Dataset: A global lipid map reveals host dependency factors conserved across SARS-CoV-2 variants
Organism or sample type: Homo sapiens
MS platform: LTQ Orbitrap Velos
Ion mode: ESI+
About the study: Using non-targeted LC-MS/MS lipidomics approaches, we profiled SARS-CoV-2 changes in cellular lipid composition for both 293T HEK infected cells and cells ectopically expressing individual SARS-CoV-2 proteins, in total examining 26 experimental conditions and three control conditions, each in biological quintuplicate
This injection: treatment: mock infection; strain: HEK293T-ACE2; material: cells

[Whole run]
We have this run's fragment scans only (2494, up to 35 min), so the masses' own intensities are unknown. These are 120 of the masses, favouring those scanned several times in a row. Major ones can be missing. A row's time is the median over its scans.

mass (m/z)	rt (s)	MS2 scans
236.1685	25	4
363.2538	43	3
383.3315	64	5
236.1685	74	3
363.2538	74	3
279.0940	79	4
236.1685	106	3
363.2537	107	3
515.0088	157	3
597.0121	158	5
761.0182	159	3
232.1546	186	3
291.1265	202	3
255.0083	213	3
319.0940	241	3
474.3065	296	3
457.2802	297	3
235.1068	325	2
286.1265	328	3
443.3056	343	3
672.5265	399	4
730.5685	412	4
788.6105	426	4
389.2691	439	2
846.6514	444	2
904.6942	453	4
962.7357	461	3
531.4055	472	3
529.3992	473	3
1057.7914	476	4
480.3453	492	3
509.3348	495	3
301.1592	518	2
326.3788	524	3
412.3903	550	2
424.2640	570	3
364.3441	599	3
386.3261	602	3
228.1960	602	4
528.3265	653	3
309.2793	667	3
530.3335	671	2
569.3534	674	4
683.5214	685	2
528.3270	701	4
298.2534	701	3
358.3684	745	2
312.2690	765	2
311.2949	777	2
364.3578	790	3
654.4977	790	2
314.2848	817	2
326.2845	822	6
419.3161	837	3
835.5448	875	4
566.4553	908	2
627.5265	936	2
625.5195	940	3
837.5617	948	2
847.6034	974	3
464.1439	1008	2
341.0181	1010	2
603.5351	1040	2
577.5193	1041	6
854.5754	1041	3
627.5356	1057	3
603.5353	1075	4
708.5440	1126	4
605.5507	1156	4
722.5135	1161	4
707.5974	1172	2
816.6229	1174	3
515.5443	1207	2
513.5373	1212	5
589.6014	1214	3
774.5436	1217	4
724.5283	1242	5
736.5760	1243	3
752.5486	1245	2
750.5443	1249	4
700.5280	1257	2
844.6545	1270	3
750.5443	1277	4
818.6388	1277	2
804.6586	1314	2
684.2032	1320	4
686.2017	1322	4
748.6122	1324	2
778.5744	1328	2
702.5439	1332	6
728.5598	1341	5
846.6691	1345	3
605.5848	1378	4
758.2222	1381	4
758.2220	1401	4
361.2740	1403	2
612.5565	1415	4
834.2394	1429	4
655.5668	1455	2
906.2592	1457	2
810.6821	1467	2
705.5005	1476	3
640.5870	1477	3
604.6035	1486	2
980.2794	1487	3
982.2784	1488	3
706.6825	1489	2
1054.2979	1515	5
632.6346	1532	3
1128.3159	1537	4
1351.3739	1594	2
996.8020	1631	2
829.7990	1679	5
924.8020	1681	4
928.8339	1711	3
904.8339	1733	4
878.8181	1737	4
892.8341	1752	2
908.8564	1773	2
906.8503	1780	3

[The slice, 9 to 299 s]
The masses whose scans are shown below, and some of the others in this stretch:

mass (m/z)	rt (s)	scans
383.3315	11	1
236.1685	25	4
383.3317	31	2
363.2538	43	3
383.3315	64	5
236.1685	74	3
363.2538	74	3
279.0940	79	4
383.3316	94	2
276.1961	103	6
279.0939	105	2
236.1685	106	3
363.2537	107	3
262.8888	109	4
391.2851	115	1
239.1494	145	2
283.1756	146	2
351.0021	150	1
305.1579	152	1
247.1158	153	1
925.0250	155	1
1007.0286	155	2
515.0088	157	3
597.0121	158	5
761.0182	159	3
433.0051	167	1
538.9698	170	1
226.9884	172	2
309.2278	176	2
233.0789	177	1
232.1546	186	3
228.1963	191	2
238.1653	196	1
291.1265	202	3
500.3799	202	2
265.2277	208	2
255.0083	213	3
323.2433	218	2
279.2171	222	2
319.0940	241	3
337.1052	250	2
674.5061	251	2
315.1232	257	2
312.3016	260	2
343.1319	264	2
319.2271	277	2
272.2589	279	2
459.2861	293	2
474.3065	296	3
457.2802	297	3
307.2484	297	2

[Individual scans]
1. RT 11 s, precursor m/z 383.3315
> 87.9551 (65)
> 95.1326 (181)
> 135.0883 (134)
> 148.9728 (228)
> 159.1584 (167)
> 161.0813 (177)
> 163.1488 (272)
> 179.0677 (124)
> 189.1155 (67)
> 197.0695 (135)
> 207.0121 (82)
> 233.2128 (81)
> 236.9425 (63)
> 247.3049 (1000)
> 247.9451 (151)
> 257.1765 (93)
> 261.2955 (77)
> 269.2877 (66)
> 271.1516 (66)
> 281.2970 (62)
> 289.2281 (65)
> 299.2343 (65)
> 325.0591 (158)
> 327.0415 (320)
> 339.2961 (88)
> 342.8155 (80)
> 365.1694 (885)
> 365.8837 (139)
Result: Fragments with one fitting formula: 163.1488 C12H19+, 161.0813 C7H13O4+.

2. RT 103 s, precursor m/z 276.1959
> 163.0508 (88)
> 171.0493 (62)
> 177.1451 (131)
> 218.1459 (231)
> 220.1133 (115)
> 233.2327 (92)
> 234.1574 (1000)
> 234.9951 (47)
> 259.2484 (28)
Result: Ion formula C17H26NO2+; adduct and structure open. This scan alone may not settle the call. Some main peaks are unassigned, so the spectrum may be mixed.

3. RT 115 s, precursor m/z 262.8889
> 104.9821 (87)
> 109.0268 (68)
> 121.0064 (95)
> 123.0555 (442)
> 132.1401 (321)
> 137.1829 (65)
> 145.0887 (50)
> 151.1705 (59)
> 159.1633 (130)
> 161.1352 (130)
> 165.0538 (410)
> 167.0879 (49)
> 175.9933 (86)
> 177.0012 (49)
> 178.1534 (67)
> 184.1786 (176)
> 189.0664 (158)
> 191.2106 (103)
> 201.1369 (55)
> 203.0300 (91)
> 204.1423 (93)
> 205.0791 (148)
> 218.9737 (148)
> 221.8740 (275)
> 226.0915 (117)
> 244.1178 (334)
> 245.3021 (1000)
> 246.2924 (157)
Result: Reads as inorganic or metal-containing ion. This scan alone may not settle the call. Estimated probability 0.78.

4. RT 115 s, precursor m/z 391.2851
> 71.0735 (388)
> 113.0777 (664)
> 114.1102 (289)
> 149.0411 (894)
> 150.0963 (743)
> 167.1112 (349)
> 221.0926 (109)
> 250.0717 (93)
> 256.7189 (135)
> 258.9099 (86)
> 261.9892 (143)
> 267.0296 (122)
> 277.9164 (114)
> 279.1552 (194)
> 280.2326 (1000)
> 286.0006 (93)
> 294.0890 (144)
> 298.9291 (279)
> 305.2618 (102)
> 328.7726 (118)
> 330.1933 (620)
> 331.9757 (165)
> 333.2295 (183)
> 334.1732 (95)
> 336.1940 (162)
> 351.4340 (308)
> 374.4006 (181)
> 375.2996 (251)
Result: Ion formula probably C24H39O4+. This scan alone may not settle the call. Some main peaks are unassigned, so the spectrum may be mixed.

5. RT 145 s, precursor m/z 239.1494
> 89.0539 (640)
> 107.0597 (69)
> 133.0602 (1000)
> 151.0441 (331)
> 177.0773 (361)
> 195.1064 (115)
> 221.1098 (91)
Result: Ion formula C10H23O6+; adduct and structure open. This scan alone may not settle the call. Some main peaks are unassigned, so the spectrum may be mixed.

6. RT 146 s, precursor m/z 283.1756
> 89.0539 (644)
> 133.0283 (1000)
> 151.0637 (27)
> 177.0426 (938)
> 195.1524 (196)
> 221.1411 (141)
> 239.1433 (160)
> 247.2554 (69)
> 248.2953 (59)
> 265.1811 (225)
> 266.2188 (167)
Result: Ion formula C12H27O7+; adduct and structure open. This scan alone may not settle the call. Some main peaks are unassigned, so the spectrum may be mixed.

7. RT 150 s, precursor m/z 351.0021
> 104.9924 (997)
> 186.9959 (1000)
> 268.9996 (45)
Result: Likely salt cluster ion: C8H12O8Na5+. Estimated probability 0.97.

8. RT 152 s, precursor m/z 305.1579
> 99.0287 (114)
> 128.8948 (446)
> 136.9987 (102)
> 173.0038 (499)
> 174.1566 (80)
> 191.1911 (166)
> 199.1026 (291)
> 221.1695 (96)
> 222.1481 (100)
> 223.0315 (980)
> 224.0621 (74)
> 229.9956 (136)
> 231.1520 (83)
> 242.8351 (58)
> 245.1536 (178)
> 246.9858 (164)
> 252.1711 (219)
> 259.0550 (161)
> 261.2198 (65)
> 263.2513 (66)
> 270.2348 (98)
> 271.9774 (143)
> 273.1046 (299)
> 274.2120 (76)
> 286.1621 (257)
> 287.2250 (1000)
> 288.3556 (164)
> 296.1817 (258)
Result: Ion formula probably C12H26NaO7+. Another ion of the same compound would help confirm this. Some main peaks are unassigned, so the spectrum may be mixed.

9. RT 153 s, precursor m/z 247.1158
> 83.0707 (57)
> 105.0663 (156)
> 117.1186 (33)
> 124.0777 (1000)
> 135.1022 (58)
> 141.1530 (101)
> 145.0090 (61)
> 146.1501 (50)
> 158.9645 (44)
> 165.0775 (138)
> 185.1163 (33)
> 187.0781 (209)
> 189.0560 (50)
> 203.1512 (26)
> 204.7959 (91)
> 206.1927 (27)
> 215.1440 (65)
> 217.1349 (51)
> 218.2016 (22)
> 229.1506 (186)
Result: Fragments with one fitting formula: 135.1022 C6H15O3+, 105.0663 C3H9N2O2+.

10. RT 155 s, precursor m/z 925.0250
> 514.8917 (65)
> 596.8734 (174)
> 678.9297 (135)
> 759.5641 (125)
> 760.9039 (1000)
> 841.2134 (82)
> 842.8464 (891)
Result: Likely salt cluster ion: C22H33O22Na12+. This scan alone may not settle the call. Estimated probability 0.65.

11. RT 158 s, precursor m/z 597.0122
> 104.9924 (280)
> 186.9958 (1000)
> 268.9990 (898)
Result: Likely salt cluster ion: C14H21O14Na8+. Estimated probability 0.94.

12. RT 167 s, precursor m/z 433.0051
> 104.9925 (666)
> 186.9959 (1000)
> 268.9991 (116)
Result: Likely salt cluster ion: C10H15O10Na6+. Estimated probability 0.87.

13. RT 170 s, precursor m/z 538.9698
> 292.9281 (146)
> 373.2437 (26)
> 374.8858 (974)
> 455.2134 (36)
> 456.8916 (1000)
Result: Reads as inorganic or metal-containing ion. Estimated probability 0.65.

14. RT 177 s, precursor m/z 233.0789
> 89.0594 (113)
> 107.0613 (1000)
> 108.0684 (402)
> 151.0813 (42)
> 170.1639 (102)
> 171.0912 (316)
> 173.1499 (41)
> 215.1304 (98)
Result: Ion formula probably C11H14NaO4+. Another ion of the same compound would help confirm this. Some main peaks are unassigned, so the spectrum may be mixed.

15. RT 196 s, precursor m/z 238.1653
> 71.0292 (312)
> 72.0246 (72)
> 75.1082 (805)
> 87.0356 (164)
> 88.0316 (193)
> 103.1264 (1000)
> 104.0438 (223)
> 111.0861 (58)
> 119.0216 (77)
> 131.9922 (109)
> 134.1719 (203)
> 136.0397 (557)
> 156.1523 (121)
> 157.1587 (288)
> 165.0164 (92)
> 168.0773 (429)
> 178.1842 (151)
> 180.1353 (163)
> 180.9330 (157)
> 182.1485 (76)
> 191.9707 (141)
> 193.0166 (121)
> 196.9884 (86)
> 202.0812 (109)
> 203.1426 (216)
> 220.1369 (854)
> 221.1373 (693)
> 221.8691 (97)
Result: Not annotated.

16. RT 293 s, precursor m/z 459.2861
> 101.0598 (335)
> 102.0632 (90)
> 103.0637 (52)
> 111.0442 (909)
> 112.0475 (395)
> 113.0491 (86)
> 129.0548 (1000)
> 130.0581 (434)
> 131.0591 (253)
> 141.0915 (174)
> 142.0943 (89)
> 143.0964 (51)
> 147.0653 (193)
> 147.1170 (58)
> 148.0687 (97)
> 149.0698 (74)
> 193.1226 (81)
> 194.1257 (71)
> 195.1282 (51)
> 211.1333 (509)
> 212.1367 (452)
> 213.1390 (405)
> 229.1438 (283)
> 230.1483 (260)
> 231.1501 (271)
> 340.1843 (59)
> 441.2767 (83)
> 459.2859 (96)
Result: Candidate ion formulas, none certain: C26H39N2O5+, score 0.46. Fragments with one fitting formula: 147.1170 C11H15+, 147.0653 C6H11O4+, 141.0915 C8H13O2+, 129.0548 C6H9O3+, 111.0442 C6H7O2+, 101.0598 C5H9O2+.

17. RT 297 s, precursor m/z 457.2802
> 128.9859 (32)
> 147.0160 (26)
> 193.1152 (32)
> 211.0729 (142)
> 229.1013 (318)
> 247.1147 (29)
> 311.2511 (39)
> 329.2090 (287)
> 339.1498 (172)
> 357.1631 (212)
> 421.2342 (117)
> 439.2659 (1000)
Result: Ion formula probably C24H41O8+. This scan alone may not settle the call.

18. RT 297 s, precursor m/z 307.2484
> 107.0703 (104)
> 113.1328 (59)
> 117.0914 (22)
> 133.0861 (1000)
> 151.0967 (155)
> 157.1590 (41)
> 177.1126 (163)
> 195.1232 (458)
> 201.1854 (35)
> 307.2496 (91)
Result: [M+H]+ of C16H34O5, probably CCCCCCCCOCCOCCOCCOCCO. Estimated probability 0.82. Class: Organooxygen compounds.
Peaks: 307.2496: C16H35O5+ precursor | 195.1232: C8H19O5+ loss of C8H16 | 177.1126: C8H17O4+ loss of C8H18O | 157.1590: C10H21O+ loss of C6H14O4 | 151.0967: C6H15O4+ loss of C10H20O | 133.0861: C6H13O3+ loss of C10H22O2 | 113.1328: C8H17+ loss of C8H18O5 | 107.0703: C4H11O3+
Possible structures for C16H34O5 [M+H]+ (probability): CCCCCCCCOCCOCCOCCOCCO (0.82) | none of these (0.18)

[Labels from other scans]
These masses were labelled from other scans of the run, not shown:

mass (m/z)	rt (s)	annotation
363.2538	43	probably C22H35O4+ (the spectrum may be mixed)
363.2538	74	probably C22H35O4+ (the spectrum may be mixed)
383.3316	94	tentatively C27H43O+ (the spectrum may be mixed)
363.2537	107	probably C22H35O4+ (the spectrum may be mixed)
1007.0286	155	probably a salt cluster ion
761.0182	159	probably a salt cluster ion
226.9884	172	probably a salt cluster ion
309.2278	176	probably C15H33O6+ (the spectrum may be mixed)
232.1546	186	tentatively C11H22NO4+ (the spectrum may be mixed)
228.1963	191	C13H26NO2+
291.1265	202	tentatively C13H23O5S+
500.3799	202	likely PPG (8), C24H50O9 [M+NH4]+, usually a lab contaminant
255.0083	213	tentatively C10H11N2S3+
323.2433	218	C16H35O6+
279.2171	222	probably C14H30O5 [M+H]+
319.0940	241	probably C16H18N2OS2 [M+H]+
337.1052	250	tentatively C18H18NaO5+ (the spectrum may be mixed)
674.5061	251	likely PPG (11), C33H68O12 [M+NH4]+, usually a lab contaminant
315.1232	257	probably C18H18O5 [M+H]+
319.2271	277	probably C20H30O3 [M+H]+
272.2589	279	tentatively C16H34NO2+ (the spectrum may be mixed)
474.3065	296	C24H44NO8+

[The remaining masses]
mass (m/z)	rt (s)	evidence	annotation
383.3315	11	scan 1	unassigned
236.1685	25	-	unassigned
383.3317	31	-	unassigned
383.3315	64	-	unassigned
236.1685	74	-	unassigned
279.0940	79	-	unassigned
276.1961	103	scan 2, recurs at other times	probably C17H26NO2+ (the spectrum may be mixed) (perhaps background, or a peak's tail)
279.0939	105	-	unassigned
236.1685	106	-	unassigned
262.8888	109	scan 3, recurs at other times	probably an inorganic or metal-containing ion (perhaps background, or a peak's tail)
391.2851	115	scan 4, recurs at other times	tentatively C24H39O4+ (the spectrum may be mixed) (perhaps background, or a peak's tail)
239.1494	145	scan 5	probably C10H23O6+ (the spectrum may be mixed)
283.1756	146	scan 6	probably C12H27O7+ (the spectrum may be mixed)
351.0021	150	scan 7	probably a salt cluster ion
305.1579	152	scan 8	tentatively C12H26NaO7+ (the spectrum may be mixed)
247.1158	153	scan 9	unassigned
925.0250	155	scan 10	probably a salt cluster ion
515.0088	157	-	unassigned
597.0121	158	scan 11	probably a salt cluster ion
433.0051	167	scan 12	probably a salt cluster ion
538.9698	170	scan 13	probably an inorganic or metal-containing ion
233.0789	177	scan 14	tentatively C11H14NaO4+ (the spectrum may be mixed)
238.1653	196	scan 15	unassigned
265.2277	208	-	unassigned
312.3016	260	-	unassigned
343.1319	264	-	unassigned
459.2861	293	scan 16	unassigned
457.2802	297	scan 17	tentatively C24H41O8+
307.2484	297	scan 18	likely CCCCCCCCOCCOCCOCCOCCO, C16H34O5 [M+H]+, usually a lab contaminant